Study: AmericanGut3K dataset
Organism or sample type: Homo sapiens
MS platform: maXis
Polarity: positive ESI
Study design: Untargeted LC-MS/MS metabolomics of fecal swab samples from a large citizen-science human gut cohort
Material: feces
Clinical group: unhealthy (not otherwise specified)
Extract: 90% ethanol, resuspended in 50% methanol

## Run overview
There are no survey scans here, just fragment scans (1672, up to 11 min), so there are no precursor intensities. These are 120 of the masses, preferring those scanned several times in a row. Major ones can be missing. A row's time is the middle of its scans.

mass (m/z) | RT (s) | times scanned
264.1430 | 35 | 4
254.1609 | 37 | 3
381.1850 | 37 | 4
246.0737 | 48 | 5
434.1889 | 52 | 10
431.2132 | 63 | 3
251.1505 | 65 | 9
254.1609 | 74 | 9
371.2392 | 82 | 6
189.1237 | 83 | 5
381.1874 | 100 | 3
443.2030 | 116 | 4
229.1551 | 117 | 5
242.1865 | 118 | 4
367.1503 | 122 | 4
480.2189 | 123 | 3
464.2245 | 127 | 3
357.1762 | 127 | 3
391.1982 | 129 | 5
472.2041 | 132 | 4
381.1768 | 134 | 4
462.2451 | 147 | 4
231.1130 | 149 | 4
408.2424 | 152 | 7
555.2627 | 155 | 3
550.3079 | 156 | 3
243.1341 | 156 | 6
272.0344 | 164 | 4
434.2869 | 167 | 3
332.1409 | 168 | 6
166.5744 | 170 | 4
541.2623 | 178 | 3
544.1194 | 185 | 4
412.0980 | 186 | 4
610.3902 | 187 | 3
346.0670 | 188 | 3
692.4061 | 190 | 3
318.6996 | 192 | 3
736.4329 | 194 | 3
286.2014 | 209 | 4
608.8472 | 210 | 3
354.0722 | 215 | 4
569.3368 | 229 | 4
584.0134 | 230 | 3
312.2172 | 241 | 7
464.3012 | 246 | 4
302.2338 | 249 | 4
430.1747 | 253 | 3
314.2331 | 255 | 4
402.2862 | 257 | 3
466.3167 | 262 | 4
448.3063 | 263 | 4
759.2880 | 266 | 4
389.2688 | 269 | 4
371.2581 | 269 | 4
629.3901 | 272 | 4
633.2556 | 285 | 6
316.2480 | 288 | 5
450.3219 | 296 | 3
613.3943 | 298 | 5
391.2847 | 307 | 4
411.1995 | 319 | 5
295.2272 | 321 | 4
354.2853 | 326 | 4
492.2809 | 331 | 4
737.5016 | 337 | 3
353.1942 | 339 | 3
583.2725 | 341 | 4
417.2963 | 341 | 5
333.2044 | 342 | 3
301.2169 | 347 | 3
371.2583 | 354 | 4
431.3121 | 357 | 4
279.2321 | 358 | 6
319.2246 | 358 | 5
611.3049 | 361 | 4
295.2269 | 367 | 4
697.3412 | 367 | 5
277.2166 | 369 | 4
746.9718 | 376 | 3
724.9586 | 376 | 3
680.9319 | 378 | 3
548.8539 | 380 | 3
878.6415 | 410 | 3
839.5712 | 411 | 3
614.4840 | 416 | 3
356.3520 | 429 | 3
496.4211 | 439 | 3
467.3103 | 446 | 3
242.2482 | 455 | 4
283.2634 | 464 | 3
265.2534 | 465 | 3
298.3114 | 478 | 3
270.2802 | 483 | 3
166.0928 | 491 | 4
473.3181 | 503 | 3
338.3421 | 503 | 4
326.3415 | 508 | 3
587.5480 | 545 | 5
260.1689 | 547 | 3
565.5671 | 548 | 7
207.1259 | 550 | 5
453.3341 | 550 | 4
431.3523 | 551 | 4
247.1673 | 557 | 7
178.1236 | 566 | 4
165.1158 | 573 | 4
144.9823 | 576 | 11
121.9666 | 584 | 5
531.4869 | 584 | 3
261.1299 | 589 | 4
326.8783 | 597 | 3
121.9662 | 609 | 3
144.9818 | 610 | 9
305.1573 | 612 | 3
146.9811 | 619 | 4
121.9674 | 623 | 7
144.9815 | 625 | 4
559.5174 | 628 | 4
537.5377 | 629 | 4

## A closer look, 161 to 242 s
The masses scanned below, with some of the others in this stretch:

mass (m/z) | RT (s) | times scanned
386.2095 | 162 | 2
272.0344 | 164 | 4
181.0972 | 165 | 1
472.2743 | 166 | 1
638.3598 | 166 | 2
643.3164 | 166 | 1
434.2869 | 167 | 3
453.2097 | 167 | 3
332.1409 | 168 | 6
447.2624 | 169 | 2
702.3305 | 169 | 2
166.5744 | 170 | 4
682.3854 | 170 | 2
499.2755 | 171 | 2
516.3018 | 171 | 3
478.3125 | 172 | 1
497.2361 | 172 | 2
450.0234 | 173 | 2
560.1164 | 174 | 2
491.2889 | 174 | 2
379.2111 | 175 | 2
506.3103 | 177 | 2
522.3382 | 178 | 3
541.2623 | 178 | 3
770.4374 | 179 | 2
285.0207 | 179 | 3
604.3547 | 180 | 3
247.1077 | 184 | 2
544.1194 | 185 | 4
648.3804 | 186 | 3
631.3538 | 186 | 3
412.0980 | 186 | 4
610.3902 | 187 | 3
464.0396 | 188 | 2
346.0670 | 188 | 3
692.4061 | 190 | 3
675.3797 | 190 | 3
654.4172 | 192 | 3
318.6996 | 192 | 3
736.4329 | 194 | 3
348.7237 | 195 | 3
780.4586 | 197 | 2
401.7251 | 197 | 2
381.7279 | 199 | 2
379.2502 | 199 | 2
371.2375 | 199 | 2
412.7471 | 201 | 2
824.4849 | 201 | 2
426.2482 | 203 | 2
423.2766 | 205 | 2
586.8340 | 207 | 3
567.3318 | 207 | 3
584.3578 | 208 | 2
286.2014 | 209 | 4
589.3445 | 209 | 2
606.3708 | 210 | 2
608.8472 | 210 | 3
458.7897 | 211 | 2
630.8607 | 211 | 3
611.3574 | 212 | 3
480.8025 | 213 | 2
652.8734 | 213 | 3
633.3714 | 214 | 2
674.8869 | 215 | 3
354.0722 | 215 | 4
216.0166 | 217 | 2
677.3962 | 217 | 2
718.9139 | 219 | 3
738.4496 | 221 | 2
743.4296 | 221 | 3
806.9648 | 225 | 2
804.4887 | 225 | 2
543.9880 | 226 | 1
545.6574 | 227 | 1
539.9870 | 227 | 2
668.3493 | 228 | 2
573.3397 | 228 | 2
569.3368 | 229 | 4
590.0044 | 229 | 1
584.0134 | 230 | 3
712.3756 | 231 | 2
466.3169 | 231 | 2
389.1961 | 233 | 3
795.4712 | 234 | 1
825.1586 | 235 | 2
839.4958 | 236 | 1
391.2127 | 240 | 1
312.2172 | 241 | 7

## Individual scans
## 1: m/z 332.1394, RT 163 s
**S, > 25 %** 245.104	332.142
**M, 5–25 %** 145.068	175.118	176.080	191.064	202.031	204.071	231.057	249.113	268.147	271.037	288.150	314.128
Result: Likely formula C17H18FN3O3 ([M+H]+, ion C17H19FN3O3+). Confidence 0.91. Class: Quinolines and derivatives.
Annotated peaks: 176.080 C9H10N3O+; 231.057 C12H8FN2O2+; 245.104 C14H15NO3+•; 249.113 C17H15NO+•; 288.150 C16H19FN3O+ (loss of CO2); 314.128 C17H17FN3O2+ (loss of H2O); 332.142 C17H19FN3O3+ precursor

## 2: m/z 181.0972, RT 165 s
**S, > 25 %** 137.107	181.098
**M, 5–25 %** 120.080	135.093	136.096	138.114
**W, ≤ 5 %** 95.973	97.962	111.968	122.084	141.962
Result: Composition C9H13N2O2+; not identified further. This scan alone may not settle the call. Confidence 0.91.
Annotated peaks: 120.080 C8H10N+ (loss of CH3NO2); 137.107 C8H13N2+ (loss of CO2); 181.098 C9H13N2O2+ precursor

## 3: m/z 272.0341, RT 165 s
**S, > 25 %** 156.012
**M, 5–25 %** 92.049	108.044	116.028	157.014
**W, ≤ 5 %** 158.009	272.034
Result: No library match. Tentative formulas, best first: C9H10N3O5S+ 0.49. Small ions: 92.049 C6H6N+.

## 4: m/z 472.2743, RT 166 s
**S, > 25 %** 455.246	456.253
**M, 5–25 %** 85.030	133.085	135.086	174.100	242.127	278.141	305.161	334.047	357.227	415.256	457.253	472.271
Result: Ion formula probably C20H42NO11+. This scan alone may not settle the call. Confidence 0.82.
Annotated peaks: 133.085 C6H13O3+; 357.227 C19H33O6+; 455.246 C20H39O11+ (loss of NH3); 472.271 C20H42NO11+ precursor

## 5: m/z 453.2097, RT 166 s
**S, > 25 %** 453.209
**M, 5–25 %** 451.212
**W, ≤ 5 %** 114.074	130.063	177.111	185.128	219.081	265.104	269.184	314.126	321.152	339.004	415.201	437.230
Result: Ion formula probably C24H31F2O6+. This scan alone may not settle the call.

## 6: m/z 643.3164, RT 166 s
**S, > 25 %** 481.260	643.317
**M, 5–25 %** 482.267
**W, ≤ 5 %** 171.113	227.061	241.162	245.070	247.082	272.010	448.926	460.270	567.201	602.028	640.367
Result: Ion formula probably C26H52NaO16+. This scan alone may not settle the call. Confidence 0.64.
Annotated peaks: 247.082 C10H15O7+; 481.260 C20H42NaO11+; 643.317 C26H52NaO16+ precursor

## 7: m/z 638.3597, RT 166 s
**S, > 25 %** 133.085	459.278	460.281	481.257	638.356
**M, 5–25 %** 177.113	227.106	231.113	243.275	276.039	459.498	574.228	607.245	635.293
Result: Likely formula C26H52O16 ([M+NH4]+, ion C26H56NO16+). This scan alone may not settle the call. Confidence 0.90.
Annotated peaks: 133.085 C6H13O3+; 177.113 C8H17O4+; 227.106 C15H15O2+; 459.278 C20H43O11+; 638.356 C26H56NO16+ precursor
Chance of each structure for C26H52O16 [M+NH4]+: OCCOCCOCCOCCOCCOCCOCCOCCOCCOCCOC1OC(CO)C(O)C(O)C1O (in silico) 0.19; none of these 0.81

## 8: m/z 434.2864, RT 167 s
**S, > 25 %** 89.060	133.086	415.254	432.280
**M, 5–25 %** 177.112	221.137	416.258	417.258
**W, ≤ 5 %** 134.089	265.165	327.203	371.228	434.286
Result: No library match. No formula scored well. Small ions: 133.086 C6H13O3+, 89.060 C4H9O2+. Possible markers: 133.086 (polyethylene glycol unit), 89.060 (polyethylene glycol unit).

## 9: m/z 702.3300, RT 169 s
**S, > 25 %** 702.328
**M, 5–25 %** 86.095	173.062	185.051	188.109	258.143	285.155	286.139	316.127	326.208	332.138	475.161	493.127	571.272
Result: Likely formula C29H47N7O13 ([M+H]+, ion C29H48N7O13+). This scan alone may not settle the call. Confidence 0.72.
Annotated peaks: 86.095 C5H12N+; 332.138 C20H18N3O2+; 475.161 C13H27N6O13+; 493.127 C16H23N5O13+•; 702.328 C29H48N7O13+ precursor

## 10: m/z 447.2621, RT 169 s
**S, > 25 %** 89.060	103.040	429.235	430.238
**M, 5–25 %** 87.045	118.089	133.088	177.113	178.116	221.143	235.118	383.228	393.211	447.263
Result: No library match. No formula scored well. Small ions: 103.040 C4H7O3+, 89.060 C4H9O2+. Possible markers: 89.060 (polyethylene glycol unit).

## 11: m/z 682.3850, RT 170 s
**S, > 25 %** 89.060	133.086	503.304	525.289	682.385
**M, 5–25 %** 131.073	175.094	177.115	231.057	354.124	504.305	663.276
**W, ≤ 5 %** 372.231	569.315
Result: Composition C28H60NO17+; not identified further. Confidence 0.95. Class: Organooxygen compounds.
Annotated peaks: 89.060 C4H9O2+; 133.086 C6H13O3+; 177.115 C11H15NO+•; 372.231 C26H30NO+; 503.304 C22H47O12+; 569.315 C26H49O13+; 682.385 C28H60NO17+ precursor

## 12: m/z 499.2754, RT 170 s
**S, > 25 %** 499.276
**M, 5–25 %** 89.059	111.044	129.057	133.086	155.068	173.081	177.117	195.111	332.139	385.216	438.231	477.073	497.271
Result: Ion formula probably C22H43O12+. This scan alone may not settle the call.

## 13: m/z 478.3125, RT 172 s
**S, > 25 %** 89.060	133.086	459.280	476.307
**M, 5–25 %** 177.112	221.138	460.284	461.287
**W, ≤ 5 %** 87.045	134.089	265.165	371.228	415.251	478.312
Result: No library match. No formula scored well. Small ions: 133.086 C6H13O3+, 89.060 C4H9O2+. Possible markers: 133.086 (polyethylene glycol unit), 89.060 (polyethylene glycol unit).

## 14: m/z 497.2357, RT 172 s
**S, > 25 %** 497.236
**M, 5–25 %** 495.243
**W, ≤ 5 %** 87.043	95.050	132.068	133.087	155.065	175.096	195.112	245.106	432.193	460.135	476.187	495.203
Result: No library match. No formula scored well. Small ions: 95.050 C6H7O+, 87.043 C4H7O2+.

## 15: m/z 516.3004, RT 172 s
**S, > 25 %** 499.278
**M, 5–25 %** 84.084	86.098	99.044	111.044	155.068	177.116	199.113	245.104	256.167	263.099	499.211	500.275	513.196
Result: Ion formula probably C22H46NO12+. This scan alone may not settle the call.

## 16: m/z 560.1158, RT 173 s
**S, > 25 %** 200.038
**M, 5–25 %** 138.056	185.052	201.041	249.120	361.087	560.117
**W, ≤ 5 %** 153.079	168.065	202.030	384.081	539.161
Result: Likely formula C22H23F2N3O10S ([M+H]+, ion C22H24F2N3O10S+). Confidence 0.72.
Annotated peaks: 138.056 C4H9FNO3+; 249.120 C14H15F2N2+; 560.117 C22H24F2N3O10S+ precursor
Chance of each structure for C22H23F2N3O10S [M+H]+: COc1ccnc(CS(=O)c2nc3ccc(OC(F)F)cc3n2C2OC(C(=O)O)C(O)C(O)C2O)c1OC (in silico) 0.17; none of these 0.83

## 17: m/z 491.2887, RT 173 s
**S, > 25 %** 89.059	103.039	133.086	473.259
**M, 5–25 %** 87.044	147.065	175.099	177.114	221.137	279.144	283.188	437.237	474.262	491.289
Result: Ion formula probably C28H44O5P+. This spectrum alone may not be enough to confirm it.

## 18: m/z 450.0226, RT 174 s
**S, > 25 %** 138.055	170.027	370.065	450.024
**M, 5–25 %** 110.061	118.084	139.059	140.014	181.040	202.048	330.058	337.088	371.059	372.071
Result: Likely formula C15H13F2N3O7S2 ([M+H]+, ion C15H14F2N3O7S2+). Confidence 0.72.
Annotated peaks: 370.065 C15H14F2N3O4S+ (loss of SO3); 371.059 C14H14FN3O6S+•; 450.024 C15H14F2N3O7S2+ precursor
Chance of each structure for C15H13F2N3O7S2 [M+H]+: COc1c(OS(=O)(=O)O)ccnc1CS(=O)c1nc2ccc(OC(F)F)cc2[nH]1 0.43; none of these 0.57

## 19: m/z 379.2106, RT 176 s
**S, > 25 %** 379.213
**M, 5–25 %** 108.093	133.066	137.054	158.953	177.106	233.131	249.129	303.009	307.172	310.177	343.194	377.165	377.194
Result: Ion formula probably C21H31O6+.

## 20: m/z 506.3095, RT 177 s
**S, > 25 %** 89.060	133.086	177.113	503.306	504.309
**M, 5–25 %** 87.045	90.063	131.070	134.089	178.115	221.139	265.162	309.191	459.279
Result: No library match. No formula scored well. Small ions: 133.086 C6H13O3+, 89.060 C4H9O2+, 87.045 C4H7O2+. Possible markers: 133.086 (polyethylene glycol unit), 89.060 (polyethylene glycol unit).

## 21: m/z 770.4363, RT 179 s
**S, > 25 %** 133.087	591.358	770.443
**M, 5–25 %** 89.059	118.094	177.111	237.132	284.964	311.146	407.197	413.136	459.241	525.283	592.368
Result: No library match. No formula scored well. Small ions: 133.087 C6H13O3+, 89.059 C4H9O2+. Possible markers: 133.087 (polyethylene glycol unit), 89.059 (polyethylene glycol unit).

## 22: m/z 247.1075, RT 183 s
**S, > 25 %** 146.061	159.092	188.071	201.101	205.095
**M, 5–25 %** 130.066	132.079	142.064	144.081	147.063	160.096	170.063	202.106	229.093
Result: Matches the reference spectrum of N-Acetyltryptophan. Formula C13H14N2O3, ion [M+H]+, structure CC(=O)NC(Cc1c[nH]c2ccccc12)C(=O)O. Class: Organic acids and derivatives > Carboxylic acids and derivatives.
Annotated peaks: 142.064 C10H8N+; 144.081 C10H10N+; 146.061 C9H8NO+; 159.092 C10H11N2+ tryptophan immonium; 188.071 C11H10NO2+ (piece *C(Cc1c[nH]c2ccccc12)C(=O)O); 201.101 C12H13N2O+ (loss of CH2O2)

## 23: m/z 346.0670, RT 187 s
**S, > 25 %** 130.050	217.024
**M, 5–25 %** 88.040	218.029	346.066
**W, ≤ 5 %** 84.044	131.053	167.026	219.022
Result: Precursor ion composition C16H13FN3O3S+; no structure assigned.
Annotated peaks: 84.044 C4H6NO+; 88.040 C3H6NO2+; 130.050 C5H8NO3+; 217.024 C11H6FN2S+; 346.066 C16H13FN3O3S+ precursor

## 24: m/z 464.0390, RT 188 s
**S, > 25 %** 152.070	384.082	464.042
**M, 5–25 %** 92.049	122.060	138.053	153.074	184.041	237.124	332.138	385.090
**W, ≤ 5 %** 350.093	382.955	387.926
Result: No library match. No formula scored well. Neutral losses: SO3 to 384.082. Small ions: 92.049 C6H6N+.

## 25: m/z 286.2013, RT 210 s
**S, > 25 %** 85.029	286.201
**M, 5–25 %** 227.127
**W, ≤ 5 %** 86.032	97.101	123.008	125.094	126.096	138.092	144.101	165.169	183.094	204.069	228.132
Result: [M+H]+ of CAR 8:1, C15H27NO4 (rule-based lipid annotation).
Annotated peaks: 85.029 C4H5O2+; 97.101 C7H13+; 144.101 C7H14NO2+; 227.127 C12H19O4+ (loss of C3H9N); 286.201 C15H28NO4+ precursor

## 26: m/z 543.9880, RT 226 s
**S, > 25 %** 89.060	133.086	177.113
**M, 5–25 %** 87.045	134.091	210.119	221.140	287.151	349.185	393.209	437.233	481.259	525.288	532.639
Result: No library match. No formula scored well. Small ions: 133.086 C6H13O3+, 89.060 C4H9O2+. Possible markers: 133.086 (polyethylene glycol unit), 89.060 (polyethylene glycol unit).

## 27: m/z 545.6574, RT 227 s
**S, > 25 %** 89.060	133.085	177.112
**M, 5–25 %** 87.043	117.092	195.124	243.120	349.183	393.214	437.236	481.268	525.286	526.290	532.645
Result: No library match. No formula scored well. Small ions: 89.060 C4H9O2+, 87.043 C4H7O2+. Possible markers: 89.060 (polyethylene glycol unit).

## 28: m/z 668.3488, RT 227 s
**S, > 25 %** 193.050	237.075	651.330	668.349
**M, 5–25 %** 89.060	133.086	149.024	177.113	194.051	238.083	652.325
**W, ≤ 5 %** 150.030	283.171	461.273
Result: Likely formula C30H50O15 ([M+NH4]+, ion C30H54NO15+). Confidence 0.93.
Annotated peaks: 89.060 C4H9O2+; 133.086 C6H13O3+; 193.050 C10H9O4+; 237.075 C12H13O5+; 461.273 C23H41O9+; 652.325 C30H52O15+•; 668.349 C30H54NO15+ precursor

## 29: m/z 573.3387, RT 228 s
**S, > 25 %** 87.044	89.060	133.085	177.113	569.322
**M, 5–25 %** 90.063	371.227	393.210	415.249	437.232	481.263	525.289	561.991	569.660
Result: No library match. No formula scored well. Small ions: 89.060 C4H9O2+, 87.044 C4H7O2+. Possible markers: 89.060 (polyethylene glycol unit).

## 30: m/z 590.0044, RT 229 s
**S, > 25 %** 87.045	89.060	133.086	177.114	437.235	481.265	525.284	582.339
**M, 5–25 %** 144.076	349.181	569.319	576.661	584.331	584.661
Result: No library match. No formula scored well. Small ions: 144.076 C5H10N3O2+, 133.086 C6H13O3+, 89.060 C4H9O2+, 87.045 C4H7O2+. Possible markers: 133.086 (polyethylene glycol unit), 89.060 (polyethylene glycol unit).

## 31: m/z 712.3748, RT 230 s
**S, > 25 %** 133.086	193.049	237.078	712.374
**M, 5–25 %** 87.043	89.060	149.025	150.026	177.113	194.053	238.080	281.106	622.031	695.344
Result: Composition C32H58NO16+; not identified further. Confidence 0.97.
Annotated peaks: 87.043 C4H7O2+; 89.060 C4H9O2+; 133.086 C6H13O3+; 193.049 C10H9O4+; 237.078 C15H11NO2+•; 695.344 C32H55O16+ (loss of NH3); 712.374 C32H58NO16+ precursor

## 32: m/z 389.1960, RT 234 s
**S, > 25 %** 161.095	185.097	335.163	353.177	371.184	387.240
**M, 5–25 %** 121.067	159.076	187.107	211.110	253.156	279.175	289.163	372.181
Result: Likely formula C22H28O6 ([M+H]+, ion C22H29O6+). Confidence 0.93. Class: Steroids and steroid derivatives.
Annotated peaks: 161.095 C11H13O+; 185.097 C13H13O+; 211.110 C15H15O+; 253.156 C18H21O+; 279.175 C20H23O+; 289.163 C14H25O6+; 335.163 C22H23O3+ (loss of 3 H2O); 371.184 C22H27O5+ (loss of H2O)
Chance of each structure for C22H28O6 [M+H]+: CC1CC2C(C(O)CC3(C)C2CCC3(O)C(=O)C(=O)O)C2(C)C=CC(=O)C=C12 (in silico) 0.16; none of these 0.84

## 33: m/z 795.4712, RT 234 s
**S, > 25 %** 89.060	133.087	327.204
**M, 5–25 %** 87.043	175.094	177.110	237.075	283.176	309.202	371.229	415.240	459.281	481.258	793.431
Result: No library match. No formula scored well. Small ions: 89.060 C4H9O2+, 87.043 C4H7O2+. Possible markers: 89.060 (polyethylene glycol unit).

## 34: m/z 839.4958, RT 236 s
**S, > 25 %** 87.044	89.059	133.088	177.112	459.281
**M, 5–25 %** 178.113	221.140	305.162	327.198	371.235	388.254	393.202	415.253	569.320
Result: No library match. No formula scored well. Small ions: 89.059 C4H9O2+, 87.044 C4H7O2+. Possible markers: 89.059 (polyethylene glycol unit).

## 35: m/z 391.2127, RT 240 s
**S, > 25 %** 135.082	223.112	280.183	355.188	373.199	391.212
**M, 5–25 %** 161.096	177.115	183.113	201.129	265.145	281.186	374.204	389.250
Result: Ion formula probably C22H31O6+. This scan alone may not settle the call.

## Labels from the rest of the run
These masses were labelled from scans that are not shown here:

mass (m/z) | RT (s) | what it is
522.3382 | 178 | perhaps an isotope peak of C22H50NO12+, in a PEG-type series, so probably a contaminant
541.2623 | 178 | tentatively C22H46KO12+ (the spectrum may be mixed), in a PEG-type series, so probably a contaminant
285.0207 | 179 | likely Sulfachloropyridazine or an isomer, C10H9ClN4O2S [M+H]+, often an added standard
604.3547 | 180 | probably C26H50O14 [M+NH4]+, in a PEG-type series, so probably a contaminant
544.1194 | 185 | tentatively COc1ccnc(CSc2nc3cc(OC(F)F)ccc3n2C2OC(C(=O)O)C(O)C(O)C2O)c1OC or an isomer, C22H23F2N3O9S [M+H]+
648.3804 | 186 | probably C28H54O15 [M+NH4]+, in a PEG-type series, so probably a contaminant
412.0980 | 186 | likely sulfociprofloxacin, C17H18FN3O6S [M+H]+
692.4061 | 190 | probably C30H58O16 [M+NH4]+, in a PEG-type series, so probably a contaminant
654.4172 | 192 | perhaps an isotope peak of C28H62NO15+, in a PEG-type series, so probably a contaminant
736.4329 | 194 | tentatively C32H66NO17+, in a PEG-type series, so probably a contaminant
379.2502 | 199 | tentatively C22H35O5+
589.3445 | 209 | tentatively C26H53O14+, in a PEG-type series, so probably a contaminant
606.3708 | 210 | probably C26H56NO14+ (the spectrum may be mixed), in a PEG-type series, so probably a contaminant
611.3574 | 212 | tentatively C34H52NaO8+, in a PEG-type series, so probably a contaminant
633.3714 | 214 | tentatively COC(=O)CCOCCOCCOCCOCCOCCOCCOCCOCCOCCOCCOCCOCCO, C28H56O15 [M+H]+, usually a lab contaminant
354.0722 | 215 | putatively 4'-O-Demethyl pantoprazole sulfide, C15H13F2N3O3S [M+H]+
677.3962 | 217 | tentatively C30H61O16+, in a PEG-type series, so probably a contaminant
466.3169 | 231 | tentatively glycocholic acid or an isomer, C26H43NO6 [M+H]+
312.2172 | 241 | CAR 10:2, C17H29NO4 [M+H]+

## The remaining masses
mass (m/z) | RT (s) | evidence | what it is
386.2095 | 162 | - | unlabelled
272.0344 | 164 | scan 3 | unlabelled
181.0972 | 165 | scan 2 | probably C9H13N2O2+
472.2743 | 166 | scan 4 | tentatively C20H42NO11+
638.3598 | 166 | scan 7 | probably C26H52O16 [M+NH4]+
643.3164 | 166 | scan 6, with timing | probably [M+Na]+ of the molecule that gives 638.3598 (C26H52O16)
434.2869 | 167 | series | likely a PEG-type polymer or detergent, in a series with steps of C2H4O
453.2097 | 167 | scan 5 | tentatively C24H31F2O6+, in a PEG-type series, so probably a contaminant
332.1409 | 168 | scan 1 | probably C17H18FN3O3 [M+H]+
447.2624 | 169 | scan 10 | unlabelled
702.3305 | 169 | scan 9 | probably C29H47N7O13 [M+H]+
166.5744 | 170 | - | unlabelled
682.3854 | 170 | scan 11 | C28H60NO17+
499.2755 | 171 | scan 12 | tentatively C22H43O12+, in a PEG-type series, so probably a contaminant
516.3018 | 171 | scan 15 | tentatively C22H46NO12+
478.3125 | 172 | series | likely a PEG-type polymer or detergent, in a series with steps of C2H4O
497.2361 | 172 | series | likely a PEG-type polymer or detergent, in a series with steps of C2H4O
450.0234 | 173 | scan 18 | probably C15H13F2N3O7S2 [M+H]+
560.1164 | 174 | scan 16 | probably C22H23F2N3O10S [M+H]+
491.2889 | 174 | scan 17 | tentatively C28H44O5P+
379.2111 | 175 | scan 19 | tentatively C21H31O6+
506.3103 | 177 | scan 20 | unlabelled
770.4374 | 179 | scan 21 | unlabelled
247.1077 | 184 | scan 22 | putatively N-Acetyltryptophan, C13H14N2O3 [M+H]+
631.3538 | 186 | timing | probably [M+H]+ of the molecule that gives 648.3804 (C28H54O15), in a PEG-type series, so probably a contaminant
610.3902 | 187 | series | likely a PEG-type polymer or detergent, in a series with steps of C2H4O
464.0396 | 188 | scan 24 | unlabelled
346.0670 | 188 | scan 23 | C16H13FN3O3S+
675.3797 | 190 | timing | probably [M+H]+ of the molecule that gives 692.4061 (C30H58O16), in a PEG-type series, so probably a contaminant
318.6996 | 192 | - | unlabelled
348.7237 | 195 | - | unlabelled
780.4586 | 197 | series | likely a PEG-type polymer or detergent, in a series with steps of C2H4O
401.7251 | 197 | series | likely a PEG-type polymer or detergent, in a series with steps of C2H4O
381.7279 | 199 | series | likely a PEG-type polymer or detergent, in a series with steps of C2H4O
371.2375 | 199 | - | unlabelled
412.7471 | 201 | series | likely a PEG-type polymer or detergent, in a series with steps of C2H4O
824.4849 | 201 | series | likely a PEG-type polymer or detergent, in a series with steps of C2H4O
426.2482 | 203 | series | likely a PEG-type polymer or detergent, in a series with steps of C2H4O
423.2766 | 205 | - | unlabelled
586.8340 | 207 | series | likely a PEG-type polymer or detergent, in a series with steps of C2H4O
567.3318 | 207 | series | likely a PEG-type polymer or detergent, in a series with steps of C2H4O
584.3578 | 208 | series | likely a PEG-type polymer or detergent, in a series with steps of C2H4O
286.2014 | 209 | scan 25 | CAR 8:1, C15H27NO4 [M+H]+
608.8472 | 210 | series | likely a PEG-type polymer or detergent, in a series with steps of C2H4O
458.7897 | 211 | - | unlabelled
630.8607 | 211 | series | likely a PEG-type polymer or detergent, in a series with steps of C2H4O
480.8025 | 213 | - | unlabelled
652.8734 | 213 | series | likely a PEG-type polymer or detergent, in a series with steps of C2H4O
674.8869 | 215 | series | likely a PEG-type polymer or detergent, in a series with steps of C2H4O
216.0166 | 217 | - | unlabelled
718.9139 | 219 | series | likely a PEG-type polymer or detergent, in a series with steps of C2H4O
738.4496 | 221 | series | likely a PEG-type polymer or detergent, in a series with steps of C2H4O
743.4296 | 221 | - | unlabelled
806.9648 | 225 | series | likely a PEG-type polymer or detergent, in a series with steps of C2H4O
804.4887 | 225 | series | likely a PEG-type polymer or detergent, in a series with steps of C2H4O
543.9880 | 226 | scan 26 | unlabelled
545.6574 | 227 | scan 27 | unlabelled
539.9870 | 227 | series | likely a PEG-type polymer or detergent, in a series with steps of C2H4O
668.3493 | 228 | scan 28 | probably C30H50O15 [M+NH4]+
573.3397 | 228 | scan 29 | unlabelled
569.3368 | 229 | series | likely a PEG-type polymer or detergent, in a series with steps of C2H4O
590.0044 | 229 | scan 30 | unlabelled
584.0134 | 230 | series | likely a PEG-type polymer or detergent, in a series with steps of C2H4O
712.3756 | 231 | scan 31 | C32H58NO16+
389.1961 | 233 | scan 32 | probably C22H28O6 [M+H]+
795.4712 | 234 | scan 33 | unlabelled
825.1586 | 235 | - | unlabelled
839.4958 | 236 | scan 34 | unlabelled
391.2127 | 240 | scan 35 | tentatively C22H31O6+

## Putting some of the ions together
- At 166 s, 2 masses probably come from one molecule, C26H52O16: 638.3598 [M+NH4]+ and 643.3164 [M+Na]+.
- At 186 s, 2 masses probably come from one molecule, C28H54O15, in a PEG-type series, so probably a contaminant: 648.3804 [M+NH4]+ and 631.3538 [M+H]+.
- At 190 s, 2 masses probably come from one molecule, C30H58O16, in a PEG-type series, so probably a contaminant: 692.4061 [M+NH4]+ and 675.3797 [M+H]+.